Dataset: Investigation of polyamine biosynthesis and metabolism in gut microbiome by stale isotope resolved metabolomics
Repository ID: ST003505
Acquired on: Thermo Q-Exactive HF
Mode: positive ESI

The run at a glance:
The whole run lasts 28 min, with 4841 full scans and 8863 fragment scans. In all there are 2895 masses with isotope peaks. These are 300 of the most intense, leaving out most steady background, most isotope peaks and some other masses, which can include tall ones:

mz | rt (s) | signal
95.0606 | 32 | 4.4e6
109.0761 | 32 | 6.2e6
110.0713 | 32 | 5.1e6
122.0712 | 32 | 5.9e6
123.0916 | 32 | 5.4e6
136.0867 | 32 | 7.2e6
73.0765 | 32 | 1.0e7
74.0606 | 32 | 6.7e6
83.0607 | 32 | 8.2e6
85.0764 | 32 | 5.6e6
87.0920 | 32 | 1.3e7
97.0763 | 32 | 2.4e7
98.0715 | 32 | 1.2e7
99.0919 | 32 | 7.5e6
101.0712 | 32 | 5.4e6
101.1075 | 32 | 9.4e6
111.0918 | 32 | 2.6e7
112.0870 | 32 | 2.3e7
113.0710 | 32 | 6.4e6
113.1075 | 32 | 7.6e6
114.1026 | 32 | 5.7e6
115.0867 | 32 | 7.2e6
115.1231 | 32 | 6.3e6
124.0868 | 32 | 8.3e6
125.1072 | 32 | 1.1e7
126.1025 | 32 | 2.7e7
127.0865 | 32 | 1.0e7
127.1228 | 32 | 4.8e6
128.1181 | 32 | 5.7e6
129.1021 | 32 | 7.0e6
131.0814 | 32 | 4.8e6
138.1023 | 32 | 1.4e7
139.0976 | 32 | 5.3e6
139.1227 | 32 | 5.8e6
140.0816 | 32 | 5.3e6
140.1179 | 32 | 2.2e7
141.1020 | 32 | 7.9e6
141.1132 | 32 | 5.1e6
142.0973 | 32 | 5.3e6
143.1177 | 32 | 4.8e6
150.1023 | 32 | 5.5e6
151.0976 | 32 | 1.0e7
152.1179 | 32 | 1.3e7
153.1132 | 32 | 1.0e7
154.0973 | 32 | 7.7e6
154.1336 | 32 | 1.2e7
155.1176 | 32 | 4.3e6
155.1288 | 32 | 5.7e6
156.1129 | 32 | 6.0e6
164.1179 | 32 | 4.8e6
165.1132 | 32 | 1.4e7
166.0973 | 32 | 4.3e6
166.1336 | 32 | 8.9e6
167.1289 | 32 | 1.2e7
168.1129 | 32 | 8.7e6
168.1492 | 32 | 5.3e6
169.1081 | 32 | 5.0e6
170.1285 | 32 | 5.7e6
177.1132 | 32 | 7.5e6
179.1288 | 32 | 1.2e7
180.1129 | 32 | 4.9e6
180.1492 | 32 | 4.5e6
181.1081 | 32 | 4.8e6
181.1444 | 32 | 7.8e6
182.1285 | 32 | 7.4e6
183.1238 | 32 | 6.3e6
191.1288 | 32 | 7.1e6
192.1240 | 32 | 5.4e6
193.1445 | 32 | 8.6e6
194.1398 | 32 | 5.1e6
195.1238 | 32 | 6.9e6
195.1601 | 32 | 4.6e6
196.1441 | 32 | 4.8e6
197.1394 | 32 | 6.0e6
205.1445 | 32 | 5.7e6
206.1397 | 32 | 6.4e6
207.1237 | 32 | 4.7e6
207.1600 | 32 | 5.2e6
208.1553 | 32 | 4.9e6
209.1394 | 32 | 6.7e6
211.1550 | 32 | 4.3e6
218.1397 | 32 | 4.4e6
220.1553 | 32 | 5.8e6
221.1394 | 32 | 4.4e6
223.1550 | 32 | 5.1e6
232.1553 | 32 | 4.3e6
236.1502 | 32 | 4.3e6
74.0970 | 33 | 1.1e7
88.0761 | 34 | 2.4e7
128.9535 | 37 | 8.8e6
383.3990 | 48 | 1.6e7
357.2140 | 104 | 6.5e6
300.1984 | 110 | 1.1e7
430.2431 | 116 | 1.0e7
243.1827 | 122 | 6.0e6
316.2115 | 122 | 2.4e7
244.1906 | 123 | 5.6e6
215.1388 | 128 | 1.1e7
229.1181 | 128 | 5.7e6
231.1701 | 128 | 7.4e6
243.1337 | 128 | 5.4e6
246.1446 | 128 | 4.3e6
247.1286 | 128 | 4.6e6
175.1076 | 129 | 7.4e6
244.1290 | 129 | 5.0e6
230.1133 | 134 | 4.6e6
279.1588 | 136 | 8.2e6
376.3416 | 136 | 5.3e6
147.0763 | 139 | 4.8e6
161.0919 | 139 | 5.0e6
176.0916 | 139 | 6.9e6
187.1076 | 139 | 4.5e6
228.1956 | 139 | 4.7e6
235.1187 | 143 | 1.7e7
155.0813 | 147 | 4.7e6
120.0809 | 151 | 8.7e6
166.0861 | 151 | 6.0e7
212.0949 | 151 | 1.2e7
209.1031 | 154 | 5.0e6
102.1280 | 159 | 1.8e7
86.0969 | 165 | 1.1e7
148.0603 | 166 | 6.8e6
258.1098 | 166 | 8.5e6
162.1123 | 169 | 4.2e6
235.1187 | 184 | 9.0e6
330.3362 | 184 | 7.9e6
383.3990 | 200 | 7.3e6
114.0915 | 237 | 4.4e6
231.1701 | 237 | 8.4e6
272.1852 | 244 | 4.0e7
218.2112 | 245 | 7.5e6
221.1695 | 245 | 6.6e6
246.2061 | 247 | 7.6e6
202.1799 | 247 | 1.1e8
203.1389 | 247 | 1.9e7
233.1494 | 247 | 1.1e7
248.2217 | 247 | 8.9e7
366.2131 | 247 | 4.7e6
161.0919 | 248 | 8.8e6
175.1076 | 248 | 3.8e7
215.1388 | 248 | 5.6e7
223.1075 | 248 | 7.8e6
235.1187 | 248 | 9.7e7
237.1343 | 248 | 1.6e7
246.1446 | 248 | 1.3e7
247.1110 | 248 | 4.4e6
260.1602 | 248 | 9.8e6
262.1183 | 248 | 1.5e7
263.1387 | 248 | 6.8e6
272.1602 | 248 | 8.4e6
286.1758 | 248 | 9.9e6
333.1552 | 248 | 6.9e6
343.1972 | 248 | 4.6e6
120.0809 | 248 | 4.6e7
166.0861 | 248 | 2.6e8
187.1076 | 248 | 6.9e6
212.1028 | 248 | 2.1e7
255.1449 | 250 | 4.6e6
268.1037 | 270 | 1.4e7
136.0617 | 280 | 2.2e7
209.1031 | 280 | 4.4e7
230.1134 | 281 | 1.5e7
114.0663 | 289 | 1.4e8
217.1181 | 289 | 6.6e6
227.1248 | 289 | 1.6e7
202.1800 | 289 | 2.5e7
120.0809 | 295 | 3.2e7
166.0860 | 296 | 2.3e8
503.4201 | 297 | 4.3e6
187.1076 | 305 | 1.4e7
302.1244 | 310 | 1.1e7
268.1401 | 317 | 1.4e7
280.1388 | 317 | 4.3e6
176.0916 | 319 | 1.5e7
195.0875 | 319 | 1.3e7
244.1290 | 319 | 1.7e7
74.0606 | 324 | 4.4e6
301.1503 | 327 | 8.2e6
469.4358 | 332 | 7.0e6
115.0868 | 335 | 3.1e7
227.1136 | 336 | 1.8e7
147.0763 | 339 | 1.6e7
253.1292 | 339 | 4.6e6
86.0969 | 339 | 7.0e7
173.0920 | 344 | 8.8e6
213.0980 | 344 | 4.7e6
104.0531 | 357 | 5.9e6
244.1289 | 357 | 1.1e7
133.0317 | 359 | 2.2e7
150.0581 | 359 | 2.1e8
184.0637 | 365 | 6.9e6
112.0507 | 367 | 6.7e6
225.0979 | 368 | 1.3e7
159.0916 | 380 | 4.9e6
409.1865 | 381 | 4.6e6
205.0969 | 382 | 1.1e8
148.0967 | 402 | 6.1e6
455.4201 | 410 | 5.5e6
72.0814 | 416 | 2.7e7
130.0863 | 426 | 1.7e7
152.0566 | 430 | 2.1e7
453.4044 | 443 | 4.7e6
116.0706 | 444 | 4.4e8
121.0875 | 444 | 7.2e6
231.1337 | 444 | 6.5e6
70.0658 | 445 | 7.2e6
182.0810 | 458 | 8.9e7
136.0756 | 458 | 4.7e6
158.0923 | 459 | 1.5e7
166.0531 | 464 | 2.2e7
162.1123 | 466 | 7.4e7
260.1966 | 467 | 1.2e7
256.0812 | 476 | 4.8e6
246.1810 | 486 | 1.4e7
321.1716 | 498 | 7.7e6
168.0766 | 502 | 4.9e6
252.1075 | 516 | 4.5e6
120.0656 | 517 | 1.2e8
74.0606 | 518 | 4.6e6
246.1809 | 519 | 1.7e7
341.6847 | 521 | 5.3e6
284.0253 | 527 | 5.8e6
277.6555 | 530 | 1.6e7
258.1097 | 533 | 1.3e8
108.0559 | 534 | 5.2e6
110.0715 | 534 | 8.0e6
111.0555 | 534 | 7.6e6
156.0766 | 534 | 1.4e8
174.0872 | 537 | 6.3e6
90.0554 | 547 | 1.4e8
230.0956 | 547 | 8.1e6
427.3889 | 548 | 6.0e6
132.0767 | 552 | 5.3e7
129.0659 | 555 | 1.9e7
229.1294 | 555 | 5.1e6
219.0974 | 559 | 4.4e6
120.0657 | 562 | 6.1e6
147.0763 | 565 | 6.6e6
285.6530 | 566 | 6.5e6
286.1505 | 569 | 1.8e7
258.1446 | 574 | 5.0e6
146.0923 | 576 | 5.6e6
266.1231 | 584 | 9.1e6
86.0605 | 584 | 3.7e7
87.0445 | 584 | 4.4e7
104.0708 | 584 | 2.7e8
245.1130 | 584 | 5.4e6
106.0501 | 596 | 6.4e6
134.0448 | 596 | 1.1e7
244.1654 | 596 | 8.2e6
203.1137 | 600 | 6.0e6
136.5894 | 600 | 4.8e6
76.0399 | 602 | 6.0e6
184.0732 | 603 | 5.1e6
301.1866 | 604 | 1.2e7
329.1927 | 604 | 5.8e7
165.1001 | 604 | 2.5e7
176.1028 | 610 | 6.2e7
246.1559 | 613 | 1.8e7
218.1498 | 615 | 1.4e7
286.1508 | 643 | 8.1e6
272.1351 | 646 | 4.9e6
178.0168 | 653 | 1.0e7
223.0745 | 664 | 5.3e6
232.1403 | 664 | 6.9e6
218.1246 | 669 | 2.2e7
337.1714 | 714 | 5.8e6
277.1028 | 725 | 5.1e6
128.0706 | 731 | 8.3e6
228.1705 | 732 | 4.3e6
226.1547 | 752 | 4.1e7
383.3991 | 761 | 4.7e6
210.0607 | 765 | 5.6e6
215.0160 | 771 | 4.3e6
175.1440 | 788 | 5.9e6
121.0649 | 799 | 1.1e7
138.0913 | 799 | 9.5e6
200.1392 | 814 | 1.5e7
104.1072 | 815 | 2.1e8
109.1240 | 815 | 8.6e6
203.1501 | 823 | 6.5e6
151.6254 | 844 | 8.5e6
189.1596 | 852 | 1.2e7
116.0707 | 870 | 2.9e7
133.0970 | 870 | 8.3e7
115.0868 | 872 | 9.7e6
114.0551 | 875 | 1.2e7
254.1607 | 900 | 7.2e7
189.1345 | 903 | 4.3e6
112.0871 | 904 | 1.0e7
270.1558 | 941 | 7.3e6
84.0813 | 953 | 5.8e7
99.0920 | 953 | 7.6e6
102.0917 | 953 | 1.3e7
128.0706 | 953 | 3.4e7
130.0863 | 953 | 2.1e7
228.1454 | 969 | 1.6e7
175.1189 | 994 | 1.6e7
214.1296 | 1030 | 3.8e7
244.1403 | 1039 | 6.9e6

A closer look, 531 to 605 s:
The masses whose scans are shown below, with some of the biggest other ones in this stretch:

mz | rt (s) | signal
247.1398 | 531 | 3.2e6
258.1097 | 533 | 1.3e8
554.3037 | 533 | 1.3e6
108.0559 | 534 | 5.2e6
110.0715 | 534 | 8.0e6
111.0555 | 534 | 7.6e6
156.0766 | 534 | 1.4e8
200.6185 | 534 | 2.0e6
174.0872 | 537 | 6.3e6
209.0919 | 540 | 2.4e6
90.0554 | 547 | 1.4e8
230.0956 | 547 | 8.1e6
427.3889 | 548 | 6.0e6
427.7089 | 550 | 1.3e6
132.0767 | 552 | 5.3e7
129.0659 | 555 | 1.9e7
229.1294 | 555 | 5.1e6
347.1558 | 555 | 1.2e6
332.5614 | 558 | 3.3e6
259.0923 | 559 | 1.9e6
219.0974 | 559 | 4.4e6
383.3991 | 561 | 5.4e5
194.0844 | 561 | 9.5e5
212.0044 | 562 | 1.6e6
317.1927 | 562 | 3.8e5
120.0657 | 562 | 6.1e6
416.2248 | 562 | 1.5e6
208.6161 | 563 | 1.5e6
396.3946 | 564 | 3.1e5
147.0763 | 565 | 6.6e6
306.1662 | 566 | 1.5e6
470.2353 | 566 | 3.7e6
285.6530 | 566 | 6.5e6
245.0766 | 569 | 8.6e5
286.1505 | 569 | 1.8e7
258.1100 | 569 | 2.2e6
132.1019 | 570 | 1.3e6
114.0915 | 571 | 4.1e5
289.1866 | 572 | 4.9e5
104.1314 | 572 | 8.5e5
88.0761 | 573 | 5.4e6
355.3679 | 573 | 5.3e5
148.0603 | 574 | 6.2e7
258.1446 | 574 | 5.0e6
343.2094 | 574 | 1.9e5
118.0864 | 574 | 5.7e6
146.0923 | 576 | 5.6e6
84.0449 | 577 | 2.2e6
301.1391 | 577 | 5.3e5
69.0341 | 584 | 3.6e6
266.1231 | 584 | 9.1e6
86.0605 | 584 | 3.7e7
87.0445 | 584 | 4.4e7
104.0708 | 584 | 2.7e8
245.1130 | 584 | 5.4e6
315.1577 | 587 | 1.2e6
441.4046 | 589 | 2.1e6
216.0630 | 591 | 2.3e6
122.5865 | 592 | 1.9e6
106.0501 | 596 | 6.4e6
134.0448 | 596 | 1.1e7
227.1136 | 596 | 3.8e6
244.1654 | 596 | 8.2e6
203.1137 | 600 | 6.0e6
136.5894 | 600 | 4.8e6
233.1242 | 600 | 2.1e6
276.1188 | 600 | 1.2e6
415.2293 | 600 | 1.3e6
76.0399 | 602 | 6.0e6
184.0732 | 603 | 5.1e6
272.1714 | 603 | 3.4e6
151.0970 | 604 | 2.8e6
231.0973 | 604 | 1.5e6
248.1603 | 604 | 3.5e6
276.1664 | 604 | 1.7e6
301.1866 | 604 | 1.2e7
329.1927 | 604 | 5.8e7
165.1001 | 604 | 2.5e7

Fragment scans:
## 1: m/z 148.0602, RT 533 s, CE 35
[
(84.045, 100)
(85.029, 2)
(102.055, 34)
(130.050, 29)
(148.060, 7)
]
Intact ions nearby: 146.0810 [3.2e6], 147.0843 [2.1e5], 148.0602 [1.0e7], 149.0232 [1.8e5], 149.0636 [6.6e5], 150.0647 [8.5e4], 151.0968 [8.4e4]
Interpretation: C5H9NO4, seen as [M+H]+. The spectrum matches glutamic acid, NC(CCC(=O)O)C(=O)O (MSI level 2).
Annotated peaks:
- 148.060 precursor
- 130.050 C5H8NO3+ (loss of H2O)
- 102.055 C4H8NO2+ (loss of CH2O2)
- 85.029 C4H5O2+ (loss of CH5NO2)
- 84.045 C4H6NO+ (loss of CH2O2 + H2O)

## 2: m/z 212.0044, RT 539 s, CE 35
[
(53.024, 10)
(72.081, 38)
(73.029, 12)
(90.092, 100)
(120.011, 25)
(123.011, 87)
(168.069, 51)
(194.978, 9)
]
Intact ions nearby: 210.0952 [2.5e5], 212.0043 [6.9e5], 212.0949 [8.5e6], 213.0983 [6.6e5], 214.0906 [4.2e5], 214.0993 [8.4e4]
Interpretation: Best ion formula, uncertain: C5H10NO4S2+. The spectrum may be mixed.
Annotated peaks:
- 194.978 C5H7O4S2+ (loss of NH3)
- 123.011 C3H7O3S+ (loss of C2H3NOS)
- 120.011 C3H6NO2S+ (loss of C2H4O2S)
- 73.029 C3H5O2+ (loss of C2H5NO2S2)
- 72.081 C4H10N+ (loss of CO4S2)

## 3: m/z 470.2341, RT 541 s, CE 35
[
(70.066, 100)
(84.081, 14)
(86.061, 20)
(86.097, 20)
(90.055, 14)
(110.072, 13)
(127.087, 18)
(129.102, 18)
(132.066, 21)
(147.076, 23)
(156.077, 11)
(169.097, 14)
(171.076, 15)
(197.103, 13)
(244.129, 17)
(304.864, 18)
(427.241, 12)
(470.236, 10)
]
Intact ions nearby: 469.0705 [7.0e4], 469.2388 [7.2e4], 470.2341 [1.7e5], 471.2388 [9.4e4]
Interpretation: Small ions: 171.076 C7H11N2O3+, 156.077 C6H10N3O2+, 147.076 C5H11N2O3+, 132.066 C5H10NO3+, 129.102 C6H13N2O+, 127.087 C6H11N2O+, 110.072 C5H8N3+, 90.055 C3H8NO2+, 86.097 C5H12N+, 86.061 C4H8NO+, 84.081 C5H10N+, 70.066 C4H8N+. Often a marker: 86.097 (leucine or isoleucine immonium), 70.066 (proline immonium); isomers are possible. No confident formula. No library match.

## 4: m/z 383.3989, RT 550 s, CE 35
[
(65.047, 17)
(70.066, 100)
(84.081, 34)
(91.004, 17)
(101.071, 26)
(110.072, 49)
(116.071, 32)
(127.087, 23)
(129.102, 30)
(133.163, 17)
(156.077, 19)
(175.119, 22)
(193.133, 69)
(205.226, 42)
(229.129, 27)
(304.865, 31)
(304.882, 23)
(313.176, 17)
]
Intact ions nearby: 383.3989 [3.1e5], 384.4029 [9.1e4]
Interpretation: Small ions: 156.077 C6H10N3O2+, 129.102 C6H13N2O+, 127.087 C6H11N2O+, 116.071 C5H10NO2+, 110.072 C5H8N3+, 101.071 C4H9N2O+, 84.081 C5H10N+, 70.066 C4H8N+. Often a marker: 110.072 (histidine immonium), 84.081 (lysine or pipecolate immonium), 70.066 (proline immonium); isomers are possible. No confident formula. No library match.

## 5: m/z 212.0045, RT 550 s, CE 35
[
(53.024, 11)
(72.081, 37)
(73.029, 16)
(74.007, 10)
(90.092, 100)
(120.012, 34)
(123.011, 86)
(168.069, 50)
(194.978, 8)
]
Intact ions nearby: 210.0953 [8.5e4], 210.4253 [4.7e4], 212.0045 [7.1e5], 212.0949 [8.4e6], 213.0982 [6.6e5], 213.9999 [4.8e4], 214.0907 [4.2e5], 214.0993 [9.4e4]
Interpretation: Best ion formula, uncertain: C5H10NO4S2+. The spectrum may be mixed.
Annotated peaks:
- 194.978 C5H7O4S2+ (loss of NH3)
- 123.011 C3H7O3S+ (loss of C2H3NOS)
- 120.012 C3H6NO2S+ (loss of C2H4O2S)
- 74.007 C2H4NS+ (loss of C3H6O4S)
- 73.029 C3H5O2+ (loss of C2H5NO2S2)
- 72.081 C4H10N+ (loss of CO4S2)

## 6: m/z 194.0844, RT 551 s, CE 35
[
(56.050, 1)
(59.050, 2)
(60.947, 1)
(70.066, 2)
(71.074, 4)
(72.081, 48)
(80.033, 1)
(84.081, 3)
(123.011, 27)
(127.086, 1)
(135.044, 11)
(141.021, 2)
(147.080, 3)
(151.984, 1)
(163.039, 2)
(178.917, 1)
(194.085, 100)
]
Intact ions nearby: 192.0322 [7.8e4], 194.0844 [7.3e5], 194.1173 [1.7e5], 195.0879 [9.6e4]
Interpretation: Tentatively 3-[2-hydroxypropyl(methyl)amino]propane-1-sulfonic acid, CC(O)CN(C)CCCS(=O)(=O)O or a related isomer (C7H17NO4S, [M+H-H2O]+).
Annotated peaks:
- 194.085 precursor
- 123.011 C3H7O3S+ (loss of C4H9N)
- 84.081 C5H10N+ (loss of C2H6O3S)
- 72.081 C4H10N+ (loss of C3H6O3S)
- 70.066 C4H8N+ (loss of C3H8O3S)
Chance of each structure for C7H17NO4S [M+H-H2O]+:
- 3-[2-hydroxypropyl(methyl)amino]propane-1-sulfonic acid, CC(O)CN(C)CCCS(=O)(=O)O 0.27
- C[N+](C)(CCO)CCCS(=O)(=O)[O-] 0.03
- other 0.70

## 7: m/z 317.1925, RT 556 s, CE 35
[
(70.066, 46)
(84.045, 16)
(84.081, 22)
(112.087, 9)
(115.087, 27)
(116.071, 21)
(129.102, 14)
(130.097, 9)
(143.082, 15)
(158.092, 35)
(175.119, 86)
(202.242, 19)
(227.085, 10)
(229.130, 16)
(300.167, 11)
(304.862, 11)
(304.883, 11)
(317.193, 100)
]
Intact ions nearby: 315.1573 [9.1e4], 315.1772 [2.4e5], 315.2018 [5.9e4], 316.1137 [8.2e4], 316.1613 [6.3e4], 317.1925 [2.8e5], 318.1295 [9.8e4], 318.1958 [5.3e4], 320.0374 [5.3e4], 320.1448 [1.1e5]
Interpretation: Likely formula C12H24N6O4 ([M+H]+, ion C12H25N6O4+).
Annotated peaks:
- 317.193 precursor
- 300.167 C12H22N5O4+ (loss of NH3)
- 229.130 C9H17N4O3+ (loss of C3H8N2O)
- 175.119 C6H15N4O2+ (loss of C6H10N2O2)
- 158.092 C6H12N3O2+ (loss of C6H13N3O2)
- 143.082 C6H11N2O2+ (loss of C6H14N4O2)
- 130.097 C5H12N3O+ (loss of C7H13N3O3)
- 129.102 C6H13N2O+ (loss of C6H12N4O3)
- 116.071 C5H10NO2+
- 115.087 C5H11N2O+
- 112.087 C5H10N3+
- 84.081 C5H10N+
- 84.045 C4H6NO+
- 70.066 C4H8N+
Chance of each structure for C12H24N6O4 [M+H]+:
- alanylalanylarginine, CC(N)C(=O)NC(C)C(=O)NC(CCCN=C(N)N)C(=O)O 0.29
- CNCC(=O)NC(C)C(=O)NC(CCCN=C(N)N)C(=O)O 0.04
- other 0.67

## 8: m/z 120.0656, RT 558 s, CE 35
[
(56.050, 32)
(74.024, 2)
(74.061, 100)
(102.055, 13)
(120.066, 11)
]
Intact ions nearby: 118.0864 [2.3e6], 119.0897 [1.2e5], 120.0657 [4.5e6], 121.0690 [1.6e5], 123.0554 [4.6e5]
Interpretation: Likely formula C4H9NO3 ([M+H]+, ion C4H10NO3+).
Annotated peaks:
- 120.066 precursor
- 102.055 C4H8NO2+ (loss of H2O)
- 74.061 C3H8NO+ (loss of CH2O2)
- 56.050 C3H6N+ (loss of CH2O2 + H2O)
Chance of each structure for C4H9NO3 [M+H]+:
- threonine, CC(O)C(N)C(=O)O 0.16
- other 0.84

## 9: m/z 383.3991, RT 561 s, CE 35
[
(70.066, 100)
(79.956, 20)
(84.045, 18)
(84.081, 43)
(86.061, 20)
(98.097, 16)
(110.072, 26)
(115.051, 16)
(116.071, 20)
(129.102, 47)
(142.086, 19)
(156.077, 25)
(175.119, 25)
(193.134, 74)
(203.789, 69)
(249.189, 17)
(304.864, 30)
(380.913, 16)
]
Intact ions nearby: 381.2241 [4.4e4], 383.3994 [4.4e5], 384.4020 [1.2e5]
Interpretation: Best ion formula, uncertain: C24H51N2O+. Another ion of the same compound would help confirm this.

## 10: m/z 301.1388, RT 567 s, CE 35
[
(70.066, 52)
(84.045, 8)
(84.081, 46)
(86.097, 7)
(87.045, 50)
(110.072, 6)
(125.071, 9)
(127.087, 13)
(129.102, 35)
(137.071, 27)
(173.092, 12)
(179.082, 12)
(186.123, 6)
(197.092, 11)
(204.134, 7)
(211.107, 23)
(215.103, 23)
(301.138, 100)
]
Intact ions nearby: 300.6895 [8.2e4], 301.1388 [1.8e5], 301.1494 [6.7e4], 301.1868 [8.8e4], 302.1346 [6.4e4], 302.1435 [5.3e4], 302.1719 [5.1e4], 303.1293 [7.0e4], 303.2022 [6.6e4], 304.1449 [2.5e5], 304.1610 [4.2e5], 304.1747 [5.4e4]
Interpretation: Small ions: 173.092 C7H13N2O3+, 137.071 C7H9N2O+, 129.102 C6H13N2O+, 127.087 C6H11N2O+, 125.071 C6H9N2O+, 110.072 C5H8N3+, 87.045 C4H7O2+, 86.097 C5H12N+, 84.081 C5H10N+, 84.045 C4H6NO+, 70.066 C4H8N+. Often a marker: 84.081 (lysine or pipecolate immonium), 84.045 (glutamate or glutamine fragment), 70.066 (proline immonium); isomers are possible. No confident formula. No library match. The spectrum may be mixed.

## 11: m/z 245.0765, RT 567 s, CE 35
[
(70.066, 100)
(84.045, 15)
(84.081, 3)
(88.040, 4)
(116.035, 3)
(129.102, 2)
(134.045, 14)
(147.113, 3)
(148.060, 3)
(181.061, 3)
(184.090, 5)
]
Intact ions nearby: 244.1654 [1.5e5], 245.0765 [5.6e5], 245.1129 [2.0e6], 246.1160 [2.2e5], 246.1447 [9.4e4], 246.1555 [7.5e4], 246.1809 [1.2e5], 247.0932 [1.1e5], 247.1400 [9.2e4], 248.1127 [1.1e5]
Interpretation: Likely formula C9H12N2O6 ([M+H]+, ion C9H13N2O6+). The spectrum may be mixed.
Annotated peaks:
- 134.045 C4H8NO4+ (loss of C5H5NO2)
- 88.040 C3H6NO2+ (loss of C6H7NO4)
- 84.045 C4H6NO+ (loss of C5H7NO5)
- 70.066 C4H8N+ (loss of C5H5NO6)
Chance of each structure:
- PyroGlu-Asp, O=C(O)CC(NC(=O)C1CCC(=O)N1)C(=O)O as [M+H]+ 0.50
- NC(CCC(=O)O)C(=O)NC(CC(=O)O)C(=O)O as [M+H-H2O]+ 0.04
- other 0.46

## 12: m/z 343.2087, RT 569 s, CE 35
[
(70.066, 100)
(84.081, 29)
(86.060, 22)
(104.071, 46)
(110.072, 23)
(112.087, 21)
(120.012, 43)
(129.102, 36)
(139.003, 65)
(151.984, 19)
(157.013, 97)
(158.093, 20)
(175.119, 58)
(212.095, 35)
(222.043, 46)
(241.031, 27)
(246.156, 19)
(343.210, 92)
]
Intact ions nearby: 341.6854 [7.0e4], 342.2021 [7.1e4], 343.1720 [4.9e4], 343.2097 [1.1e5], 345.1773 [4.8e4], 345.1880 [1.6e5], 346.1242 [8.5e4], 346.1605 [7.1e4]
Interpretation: Small ions: 158.093 C6H12N3O2+, 129.102 C6H13N2O+, 112.087 C5H10N3+, 110.072 C5H8N3+, 104.071 C4H10NO2+, 86.060 C4H8NO+, 84.081 C5H10N+. Often a marker: 110.072 (histidine immonium), 84.081 (lysine or pipecolate immonium); isomers are possible. No confident formula. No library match.

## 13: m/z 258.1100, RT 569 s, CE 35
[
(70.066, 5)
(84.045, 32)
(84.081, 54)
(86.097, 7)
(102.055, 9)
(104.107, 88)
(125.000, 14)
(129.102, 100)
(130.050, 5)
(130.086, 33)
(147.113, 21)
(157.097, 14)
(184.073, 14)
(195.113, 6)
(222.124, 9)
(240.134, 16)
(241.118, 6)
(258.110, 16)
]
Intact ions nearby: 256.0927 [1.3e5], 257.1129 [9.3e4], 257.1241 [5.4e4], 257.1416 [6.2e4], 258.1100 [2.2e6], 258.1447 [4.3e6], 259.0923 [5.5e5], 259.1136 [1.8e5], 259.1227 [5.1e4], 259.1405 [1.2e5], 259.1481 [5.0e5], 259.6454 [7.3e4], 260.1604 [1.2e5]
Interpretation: Composition C8H21NO6P+; not identified further. The spectrum may be mixed.
Annotated peaks:
- 258.110 precursor
- 184.073 C5H15NO4P+ (loss of C3H6O2)
- 130.086 C6H12NO2+
- 130.050 C5H8NO3+
- 125.000 C2H6O4P+ (loss of C6H15NO2)
- 104.107 C5H14NO+ (loss of C3H7O5P)
- 102.055 C4H8NO2+
- 86.097 C5H12N+ (loss of C3H9O6P)
- 84.081 C5H10N+
- 84.045 C4H6NO+
- 70.066 C4H8N+

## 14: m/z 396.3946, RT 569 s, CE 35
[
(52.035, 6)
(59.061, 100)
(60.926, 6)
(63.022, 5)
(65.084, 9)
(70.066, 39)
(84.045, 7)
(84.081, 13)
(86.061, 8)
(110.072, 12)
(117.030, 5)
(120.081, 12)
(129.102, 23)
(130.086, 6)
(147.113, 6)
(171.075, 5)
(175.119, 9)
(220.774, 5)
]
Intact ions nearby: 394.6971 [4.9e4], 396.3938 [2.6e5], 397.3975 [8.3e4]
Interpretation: Best ion formula, uncertain: C24H50N3O+. Another ion of the same compound would help confirm this.
Annotated peaks:
- 129.102 C6H13N2O+
- 120.081 C8H10N+
- 110.072 C5H8N3+
- 86.061 C4H8NO+
- 84.081 C5H10N+
- 84.045 C4H6NO+
- 70.066 C4H8N+
- 63.022 C5H3+
- 59.061 C2H7N2+

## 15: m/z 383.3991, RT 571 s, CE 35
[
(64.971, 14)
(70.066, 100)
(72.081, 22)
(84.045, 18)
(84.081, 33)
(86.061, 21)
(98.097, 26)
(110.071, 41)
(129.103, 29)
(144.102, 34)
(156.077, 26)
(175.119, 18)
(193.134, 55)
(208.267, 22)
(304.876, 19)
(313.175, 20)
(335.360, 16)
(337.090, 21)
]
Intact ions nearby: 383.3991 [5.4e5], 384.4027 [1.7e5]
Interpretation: Small ions: 156.077 C6H10N3O2+, 129.103 C6H13N2O+, 110.071 C5H8N3+, 98.097 C6H12N+, 86.061 C4H8NO+, 84.081 C5H10N+, 84.045 C4H6NO+, 72.081 C4H10N+, 70.066 C4H8N+. Often a marker: 110.071 (histidine immonium), 84.081 (lysine or pipecolate immonium), 84.045 (glutamate or glutamine fragment); isomers are possible. No confident formula. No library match.

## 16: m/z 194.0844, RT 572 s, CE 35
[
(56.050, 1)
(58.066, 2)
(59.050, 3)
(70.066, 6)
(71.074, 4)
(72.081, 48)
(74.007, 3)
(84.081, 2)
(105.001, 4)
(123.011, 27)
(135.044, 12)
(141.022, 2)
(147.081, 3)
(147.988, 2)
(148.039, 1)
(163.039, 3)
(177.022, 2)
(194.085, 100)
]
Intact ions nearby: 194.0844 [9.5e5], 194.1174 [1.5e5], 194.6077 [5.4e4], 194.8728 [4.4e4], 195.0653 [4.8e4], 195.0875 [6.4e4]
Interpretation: Best ion formula, uncertain: C7H16NO3S+.
Annotated peaks:
- 194.085 precursor
- 123.011 C3H7O3S+ (loss of C4H9N)
- 105.001 C3H5O2S+ (loss of C4H11NO)
- 84.081 C5H10N+ (loss of C2H6O3S)
- 74.007 C2H4NS+ (loss of C5H12O3)
- 72.081 C4H10N+ (loss of C3H6O3S)
- 70.066 C4H8N+ (loss of C3H8O3S)
- 59.050 C3H7O+ (loss of C4H9NO2S)

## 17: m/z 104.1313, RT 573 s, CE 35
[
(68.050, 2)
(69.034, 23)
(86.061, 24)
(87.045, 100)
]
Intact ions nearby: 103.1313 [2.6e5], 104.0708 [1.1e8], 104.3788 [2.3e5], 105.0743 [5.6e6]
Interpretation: No confident formula. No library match. The spectrum may be mixed.

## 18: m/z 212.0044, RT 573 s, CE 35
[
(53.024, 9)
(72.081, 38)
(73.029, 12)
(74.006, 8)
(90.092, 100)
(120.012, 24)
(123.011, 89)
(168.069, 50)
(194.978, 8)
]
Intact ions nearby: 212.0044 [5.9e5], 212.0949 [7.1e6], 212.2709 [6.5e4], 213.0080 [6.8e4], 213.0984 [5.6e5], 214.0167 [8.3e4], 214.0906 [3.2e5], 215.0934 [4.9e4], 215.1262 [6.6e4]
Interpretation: Best ion formula, uncertain: C5H10NO4S2+. The spectrum may be mixed.
Annotated peaks:
- 194.978 C5H7O4S2+ (loss of NH3)
- 123.011 C3H7O3S+ (loss of C2H3NOS)
- 120.012 C3H6NO2S+ (loss of C2H4O2S)
- 74.006 C2H4NS+ (loss of C3H6O4S)
- 73.029 C3H5O2+ (loss of C2H5NO2S2)
- 72.081 C4H10N+ (loss of CO4S2)

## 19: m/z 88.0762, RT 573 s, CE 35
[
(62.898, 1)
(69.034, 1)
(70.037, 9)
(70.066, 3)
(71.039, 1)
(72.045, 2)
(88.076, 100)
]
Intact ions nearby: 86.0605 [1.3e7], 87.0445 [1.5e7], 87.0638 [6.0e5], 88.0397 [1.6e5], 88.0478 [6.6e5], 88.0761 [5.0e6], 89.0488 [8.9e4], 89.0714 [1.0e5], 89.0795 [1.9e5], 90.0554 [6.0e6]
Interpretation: Likely formula C4H9NO ([M+H]+, ion C4H10NO+).

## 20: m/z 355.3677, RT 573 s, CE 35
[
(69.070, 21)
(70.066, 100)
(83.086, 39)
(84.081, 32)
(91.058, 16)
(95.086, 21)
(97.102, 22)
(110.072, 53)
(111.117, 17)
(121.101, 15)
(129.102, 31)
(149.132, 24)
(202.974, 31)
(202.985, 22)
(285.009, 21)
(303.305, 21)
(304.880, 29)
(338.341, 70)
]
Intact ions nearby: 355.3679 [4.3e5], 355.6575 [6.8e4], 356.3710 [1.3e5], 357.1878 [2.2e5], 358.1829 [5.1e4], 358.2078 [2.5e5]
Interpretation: Likely formula C22H43NO ([M+NH4]+, ion C22H47N2O+).
Annotated peaks:
- 149.132 C11H17+
- 129.102 C6H13N2O+
- 121.101 C9H13+
- 111.117 C8H15+
- 97.102 C7H13+
- 95.086 C7H11+
- 84.081 C5H10N+
- 83.086 C6H11+
- 70.066 C4H8N+
- 69.070 C5H9+

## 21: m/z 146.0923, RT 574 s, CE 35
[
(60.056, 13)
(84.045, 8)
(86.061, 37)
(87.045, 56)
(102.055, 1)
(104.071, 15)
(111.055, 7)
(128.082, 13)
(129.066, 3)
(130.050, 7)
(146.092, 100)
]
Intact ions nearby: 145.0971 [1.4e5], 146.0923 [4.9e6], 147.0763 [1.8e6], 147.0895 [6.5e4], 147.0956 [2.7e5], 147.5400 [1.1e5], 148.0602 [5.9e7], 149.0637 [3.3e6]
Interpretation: Neutral formula C5H11N3O2 ([M+H]+); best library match 4-guanidinobutanoic acid, SMILES N=C(N)NCCCC(=O)O. Stereochemistry is not determined.
Annotated peaks:
- 146.092 precursor
- 129.066 C5H9N2O2+ (loss of NH3)
- 128.082 C5H10N3O+ (loss of H2O)
- 111.055 C5H7N2O+ (loss of H2O + NH3)
- 104.071 C4H10NO2+ (loss of CH2N2)
- 87.045 C4H7O2+ from *CCCC(=O)O
- 86.061 C4H8NO+ (loss of CH4N2O)

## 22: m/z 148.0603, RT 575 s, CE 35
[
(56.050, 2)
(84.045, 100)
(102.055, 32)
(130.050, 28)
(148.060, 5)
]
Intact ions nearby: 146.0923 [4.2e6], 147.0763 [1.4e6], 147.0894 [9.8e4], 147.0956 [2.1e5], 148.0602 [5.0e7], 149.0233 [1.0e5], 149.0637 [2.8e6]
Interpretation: [M+H]+ of glutamic acid (C5H9NO4); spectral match. NC(CCC(=O)O)C(=O)O.
Annotated peaks:
- 148.060 precursor
- 130.050 C5H8NO3+ (loss of H2O)
- 102.055 C4H8NO2+ (loss of CH2O2)
- 84.045 C4H6NO+ (loss of CH2O2 + H2O)
- 56.050 C3H6N+ (loss of C2H4O4)

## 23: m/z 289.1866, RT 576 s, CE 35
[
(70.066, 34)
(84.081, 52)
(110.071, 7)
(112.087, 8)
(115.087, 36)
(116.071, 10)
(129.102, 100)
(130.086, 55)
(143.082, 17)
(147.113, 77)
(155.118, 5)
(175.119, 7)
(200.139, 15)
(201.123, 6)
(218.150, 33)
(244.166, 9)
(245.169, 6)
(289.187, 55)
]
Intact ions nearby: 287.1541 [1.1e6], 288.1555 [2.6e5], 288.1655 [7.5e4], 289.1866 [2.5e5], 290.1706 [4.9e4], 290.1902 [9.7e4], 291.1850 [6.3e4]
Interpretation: [M+H]+ of C12H24N4O4. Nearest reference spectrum None-K[3-NH2-AA], CC(N)C(=O)NC(C)C(=O)NCCCCC(N)C(=O)O; the fit is partial, so an isomer is as likely.
Annotated peaks:
- 289.187 precursor
- 218.150 C9H20N3O3+ (loss of C3H5NO)
- 155.118 C8H15N2O+ (loss of C4H10N2O3)
- 147.113 C6H15N2O2+ (loss of C6H10N2O2)
- 143.082 C6H11N2O2+ (loss of C6H14N2O2)
- 130.086 C6H12NO2+ (loss of C6H13N3O2)
- 129.102 C6H13N2O+ (loss of C6H12N2O3)
- 115.087 C5H11N2O+ (loss of C7H14N2O3)
- 84.081 C5H10N+

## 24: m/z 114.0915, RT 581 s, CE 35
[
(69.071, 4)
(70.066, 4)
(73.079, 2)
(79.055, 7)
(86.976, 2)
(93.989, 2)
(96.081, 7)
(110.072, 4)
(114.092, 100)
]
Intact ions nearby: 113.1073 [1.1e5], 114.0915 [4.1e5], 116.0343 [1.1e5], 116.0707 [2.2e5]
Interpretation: [M+H]+ of C6H11NO; best candidate, uncertain: Caprolactam, OC1=NCCCCC1.
Annotated peaks:
- 114.092 precursor
- 96.081 C6H10N+ (loss of H2O)
- 79.055 C6H7+ (loss of H2O + NH3)
- 70.066 C4H8N+ (loss of C2H4O)
- 69.071 C5H9+ (loss of CH3NO)
Chance of each structure for C6H11NO [M+H]+:
- Caprolactam, OC1=NCCCCC1 0.52
- Cyclohexanone oxime, ON=C1CCCCC1 0.03
- other 0.45

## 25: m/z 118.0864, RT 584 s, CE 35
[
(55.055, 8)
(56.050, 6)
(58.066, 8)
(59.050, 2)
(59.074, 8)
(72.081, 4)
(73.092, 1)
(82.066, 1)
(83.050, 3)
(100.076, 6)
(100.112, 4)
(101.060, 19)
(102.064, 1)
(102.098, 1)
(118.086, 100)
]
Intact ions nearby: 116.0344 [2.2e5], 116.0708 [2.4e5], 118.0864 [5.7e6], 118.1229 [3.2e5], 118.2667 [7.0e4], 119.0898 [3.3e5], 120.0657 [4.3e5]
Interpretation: Formula C5H11NO2, ion [M+H]+. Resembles 5-aminopentanoate (OC(=O)CCCCN) but not peak for peak; possibly an isomer. Alternative with the same formula: 3-Amino-2,2-dimethylpropanoic acid (CC(C)(CN)C(=O)O).
Annotated peaks:
- 118.086 precursor
- 101.060 C5H9O2+ (loss of NH3)
- 100.076 C5H10NO+ (loss of H2O)
- 83.050 C5H7O+ (loss of H2O + NH3)
- 82.066 C5H8N+ (loss of 2 H2O)
- 72.081 C4H10N+ (loss of CH2O2)
- 59.050 C3H7O+ (loss of C2H5NO)
- 58.066 C3H8N+ (loss of C2H4O2)
- 56.050 C3H6N+ (loss of C2H6O2)
- 55.055 C4H7+ (loss of CH5NO2)

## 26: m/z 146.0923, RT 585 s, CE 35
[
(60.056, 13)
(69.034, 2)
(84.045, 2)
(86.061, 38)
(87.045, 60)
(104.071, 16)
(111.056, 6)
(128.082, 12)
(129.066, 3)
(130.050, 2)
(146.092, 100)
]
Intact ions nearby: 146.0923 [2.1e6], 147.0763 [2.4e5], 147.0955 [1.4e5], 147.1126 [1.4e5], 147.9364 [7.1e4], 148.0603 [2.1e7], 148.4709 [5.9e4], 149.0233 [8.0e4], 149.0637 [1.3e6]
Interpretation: 4-guanidinobutanoic acid, C5H11N3O2, [M+H]+, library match (level 2). SMILES N=C(N)NCCCC(=O)O.
Annotated peaks:
- 146.092 precursor
- 129.066 C5H9N2O2+ (loss of NH3)
- 128.082 C5H10N3O+ (loss of H2O)
- 111.056 C5H7N2O+ (loss of H2O + NH3)
- 104.071 C4H10NO2+ (loss of CH2N2)
- 87.045 C4H7O2+ from *CCCC(=O)O
- 86.061 C4H8NO+ (loss of CH4N2O)
- 69.034 C4H5O+ (loss of CH7N3O)

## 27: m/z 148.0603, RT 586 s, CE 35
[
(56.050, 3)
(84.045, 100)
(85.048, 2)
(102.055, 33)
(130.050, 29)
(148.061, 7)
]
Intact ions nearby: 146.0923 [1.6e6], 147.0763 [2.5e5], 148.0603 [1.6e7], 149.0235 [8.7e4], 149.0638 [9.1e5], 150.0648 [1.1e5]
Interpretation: C5H9NO4, seen as [M+H]+. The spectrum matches glutamic acid, C(N)(CCC(=O)O)C(=O)O (MSI level 2).
Annotated peaks:
- 148.061 precursor
- 130.050 C5H8NO3+ (loss of H2O)
- 102.055 C4H8NO2+ (loss of CH2O2)
- 84.045 C4H6NO+ (loss of CH2O2 + H2O)
- 56.050 C3H6N+ (loss of C2H4O4)

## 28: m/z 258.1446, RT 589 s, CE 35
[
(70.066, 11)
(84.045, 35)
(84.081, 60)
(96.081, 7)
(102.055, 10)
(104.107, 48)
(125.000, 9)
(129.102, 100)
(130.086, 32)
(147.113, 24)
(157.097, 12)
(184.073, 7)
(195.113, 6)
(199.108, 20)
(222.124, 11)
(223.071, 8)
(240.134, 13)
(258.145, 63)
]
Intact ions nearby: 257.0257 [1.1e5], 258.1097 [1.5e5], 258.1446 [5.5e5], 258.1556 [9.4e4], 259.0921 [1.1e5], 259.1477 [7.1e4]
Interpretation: Composition C11H20N3O4+; not identified further. Class: Carboxylic acids and derivatives.
Annotated peaks:
- 258.145 precursor
- 240.134 C11H18N3O3+ (loss of H2O)
- 222.124 C11H16N3O2+ (loss of 2 H2O)
- 199.108 C9H15N2O3+ (loss of C2H5NO)
- 195.113 C10H15N2O2+ (loss of CH5NO2)
- 157.097 C7H13N2O2+ (loss of C4H7NO2)
- 147.113 C6H15N2O2+ (loss of C5H5NO2)
- 130.086 C6H12NO2+ (loss of C5H8N2O2)
- 129.102 C6H13N2O+ (loss of C5H7NO3)
- 104.107 C5H14NO+ (loss of C6H6N2O3)
- 102.055 C4H8NO2+ (loss of C7H12N2O2)
- 96.081 C6H10N+ (loss of C5H10N2O4)
- 84.081 C5H10N+ (loss of C6H10N2O4)
- 84.045 C4H6NO+ (loss of C7H14N2O3)
- 70.066 C4H8N+ (loss of C7H12N2O4)

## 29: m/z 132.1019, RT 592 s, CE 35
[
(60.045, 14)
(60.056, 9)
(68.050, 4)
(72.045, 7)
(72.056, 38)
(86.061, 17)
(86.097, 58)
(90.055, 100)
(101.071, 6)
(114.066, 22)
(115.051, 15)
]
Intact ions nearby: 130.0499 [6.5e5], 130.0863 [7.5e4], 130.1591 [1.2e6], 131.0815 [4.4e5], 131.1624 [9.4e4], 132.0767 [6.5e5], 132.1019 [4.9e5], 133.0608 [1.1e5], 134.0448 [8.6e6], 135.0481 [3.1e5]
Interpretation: Likely formula C6H13NO2 ([M+H]+, ion C6H14NO2+). Class: Carboxylic acids and derivatives.
Annotated peaks:
- 90.055 C3H8NO2+ (loss of C3H6)
- 86.097 C5H12N+ (loss of CH2O2)
- 86.061 C4H8NO+ (loss of C2H6O)
- 72.045 C3H6NO+ (loss of C3H8O)
- 68.050 C4H6N+
- 60.045 C2H6NO+ (loss of C4H8O)
Chance of each structure for C6H13NO2 [M+H]+:
- 2-(propan-2-ylamino)propanoic acid, CC(C)NC(C)C(=O)O 0.32
- Leucine, CC(C)CC(N)C(=O)O 0.10
- 2-(propylamino)propanoic acid, CCCNC(C)C(=O)O 0.03
- other 0.55

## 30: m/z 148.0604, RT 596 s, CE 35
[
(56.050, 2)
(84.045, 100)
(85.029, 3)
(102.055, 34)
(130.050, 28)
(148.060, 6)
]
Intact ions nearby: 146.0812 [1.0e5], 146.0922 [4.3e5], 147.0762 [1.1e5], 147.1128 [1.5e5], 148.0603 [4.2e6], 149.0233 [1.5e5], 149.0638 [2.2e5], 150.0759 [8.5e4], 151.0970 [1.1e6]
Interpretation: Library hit: glutamic acid; C5H9NO4; [M+H]+; NC(CCC(=O)O)C(=O)O. No standard was run, so an isomer is possible.
Annotated peaks:
- 148.060 precursor
- 130.050 C5H8NO3+ (loss of H2O)
- 102.055 C4H8NO2+ (loss of CH2O2)
- 85.029 C4H5O2+ (loss of CH5NO2)
- 84.045 C4H6NO+ (loss of CH2O2 + H2O)
- 56.050 C3H6N+ (loss of C2H4O4)

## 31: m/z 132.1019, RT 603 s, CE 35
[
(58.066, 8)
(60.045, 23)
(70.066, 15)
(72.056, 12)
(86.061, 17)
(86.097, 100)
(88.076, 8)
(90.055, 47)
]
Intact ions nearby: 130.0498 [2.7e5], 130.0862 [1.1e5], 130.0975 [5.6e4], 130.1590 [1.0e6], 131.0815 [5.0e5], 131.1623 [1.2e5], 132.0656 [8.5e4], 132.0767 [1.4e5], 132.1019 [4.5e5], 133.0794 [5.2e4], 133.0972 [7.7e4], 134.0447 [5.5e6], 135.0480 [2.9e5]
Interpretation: Likely formula C6H13NO2 ([M+H]+, ion C6H14NO2+).
Annotated peaks:
- 90.055 C3H8NO2+ (loss of C3H6)
- 88.076 C4H10NO+ (loss of C2H4O)
- 86.097 C5H12N+ (loss of CH2O2)
- 86.061 C4H8NO+ (loss of C2H6O)
- 70.066 C4H8N+ (loss of C2H6O2)
- 60.045 C2H6NO+ (loss of C4H8O)
- 58.066 C3H8N+ (loss of C3H6O2)
Chance of each structure for C6H13NO2 [M+H]+:
- Leucine, CC(C)CC(N)C(=O)O 0.38
- Isoleucine, CCC(C)C(N)C(=O)O 0.06
- other 0.56

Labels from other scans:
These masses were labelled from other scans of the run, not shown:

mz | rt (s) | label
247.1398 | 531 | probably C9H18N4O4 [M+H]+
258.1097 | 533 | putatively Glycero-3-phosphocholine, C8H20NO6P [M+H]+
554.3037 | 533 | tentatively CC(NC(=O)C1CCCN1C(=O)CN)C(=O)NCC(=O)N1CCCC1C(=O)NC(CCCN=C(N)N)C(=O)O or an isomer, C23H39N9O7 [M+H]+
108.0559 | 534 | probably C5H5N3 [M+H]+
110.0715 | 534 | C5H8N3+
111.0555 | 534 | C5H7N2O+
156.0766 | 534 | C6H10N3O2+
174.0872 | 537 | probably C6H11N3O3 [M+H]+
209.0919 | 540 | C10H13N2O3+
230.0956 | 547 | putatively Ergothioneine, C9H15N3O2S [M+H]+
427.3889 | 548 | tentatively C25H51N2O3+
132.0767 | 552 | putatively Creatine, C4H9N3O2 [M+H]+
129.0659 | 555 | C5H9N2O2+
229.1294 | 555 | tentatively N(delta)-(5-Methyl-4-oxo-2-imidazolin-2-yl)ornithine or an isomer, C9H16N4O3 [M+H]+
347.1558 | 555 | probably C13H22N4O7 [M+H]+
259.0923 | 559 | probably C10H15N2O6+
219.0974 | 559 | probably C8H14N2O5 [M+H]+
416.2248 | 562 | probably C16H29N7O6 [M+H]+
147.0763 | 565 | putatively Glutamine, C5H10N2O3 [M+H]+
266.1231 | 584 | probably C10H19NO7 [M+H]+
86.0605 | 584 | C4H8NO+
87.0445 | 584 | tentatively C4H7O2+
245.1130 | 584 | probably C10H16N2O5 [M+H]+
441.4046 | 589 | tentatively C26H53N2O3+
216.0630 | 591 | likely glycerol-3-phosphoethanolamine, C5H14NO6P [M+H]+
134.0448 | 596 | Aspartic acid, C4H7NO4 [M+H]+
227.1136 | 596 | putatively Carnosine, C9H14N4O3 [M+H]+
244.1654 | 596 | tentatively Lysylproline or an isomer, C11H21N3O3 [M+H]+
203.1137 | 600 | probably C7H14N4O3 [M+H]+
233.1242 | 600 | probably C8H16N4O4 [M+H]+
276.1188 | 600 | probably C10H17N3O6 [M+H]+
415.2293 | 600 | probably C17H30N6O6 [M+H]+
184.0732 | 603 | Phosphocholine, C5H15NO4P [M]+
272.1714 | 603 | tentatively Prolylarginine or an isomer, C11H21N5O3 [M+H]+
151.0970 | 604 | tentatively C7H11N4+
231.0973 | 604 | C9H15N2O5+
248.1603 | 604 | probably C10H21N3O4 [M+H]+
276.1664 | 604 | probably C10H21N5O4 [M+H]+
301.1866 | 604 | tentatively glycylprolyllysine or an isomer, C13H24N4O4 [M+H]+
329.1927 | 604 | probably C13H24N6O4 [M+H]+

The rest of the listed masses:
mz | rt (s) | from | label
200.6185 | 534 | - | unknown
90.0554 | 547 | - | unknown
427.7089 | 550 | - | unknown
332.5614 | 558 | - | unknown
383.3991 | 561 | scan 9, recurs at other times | tentatively C24H51N2O+ (perhaps background, or a peak's tail)
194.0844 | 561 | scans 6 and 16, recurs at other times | tentatively 3-[2-hydroxypropyl(methyl)amino]propane-1-sulfonic acid or an isomer, C7H17NO4S [M+H-H2O]+, usually a lab contaminant (perhaps background, or a peak's tail)
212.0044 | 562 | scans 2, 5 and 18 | tentatively C5H10NO4S2+ (the spectrum may be mixed)
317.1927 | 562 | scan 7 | probably C12H24N6O4 [M+H]+
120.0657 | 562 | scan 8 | probably C4H9NO3 [M+H]+
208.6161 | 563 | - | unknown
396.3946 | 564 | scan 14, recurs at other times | tentatively C24H50N3O+ (perhaps background, or a peak's tail)
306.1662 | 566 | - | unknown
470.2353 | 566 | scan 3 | unknown
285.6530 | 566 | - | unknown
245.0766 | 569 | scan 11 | probably C9H12N2O6 [M+H]+ (the spectrum may be mixed)
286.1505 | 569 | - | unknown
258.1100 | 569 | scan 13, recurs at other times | C8H21NO6P+ (the spectrum may be mixed) (perhaps background, or a peak's tail)
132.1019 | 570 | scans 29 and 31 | probably C6H13NO2 [M+H]+
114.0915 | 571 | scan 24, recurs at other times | tentatively Caprolactam, C6H11NO [M+H]+, usually a lab contaminant (perhaps background, or a peak's tail)
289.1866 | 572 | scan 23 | tentatively None-K[3-NH2-AA] or an isomer, C12H24N4O4 [M+H]+
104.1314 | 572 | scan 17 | unknown
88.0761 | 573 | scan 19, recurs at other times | probably C4H9NO [M+H]+ (perhaps background, or a peak's tail)
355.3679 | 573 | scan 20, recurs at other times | probably C22H43NO [M+NH4]+ (perhaps background, or a peak's tail)
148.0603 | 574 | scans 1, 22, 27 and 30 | putatively glutamic acid, C5H9NO4 [M+H]+
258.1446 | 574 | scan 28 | C11H20N3O4+
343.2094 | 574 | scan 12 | unknown
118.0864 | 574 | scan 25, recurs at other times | tentatively 5-aminopentanoate or an isomer, C5H11NO2 [M+H]+ (perhaps background, or a peak's tail)
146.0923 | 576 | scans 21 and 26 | putatively 4-guanidinobutanoic acid, C5H11N3O2 [M+H]+
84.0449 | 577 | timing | probably an in-source fragment of the molecule that gives 148.0603 (putatively glutamic acid)
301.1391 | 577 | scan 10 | unknown
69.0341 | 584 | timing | probably [M+H-H2O]+ of the molecule that gives 87.0445 (tentatively C4H6O2)
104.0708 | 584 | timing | probably [M+NH4]+ of the molecule that gives 87.0445 (tentatively C4H6O2)
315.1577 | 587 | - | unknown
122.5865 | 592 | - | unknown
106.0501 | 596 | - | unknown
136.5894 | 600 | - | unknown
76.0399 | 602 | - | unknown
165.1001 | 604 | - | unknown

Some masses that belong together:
- At 574 s, 2 masses probably come from one molecule, putatively glutamic acid (C5H9NO4): 148.0603 [M+H]+ and 84.0449 fragment.
- At 584 s, 3 masses probably come from one molecule, C4H6O2: 87.0445 [M+H]+, 104.0708 [M+NH4]+ and 69.0341 [M+H-H2O]+.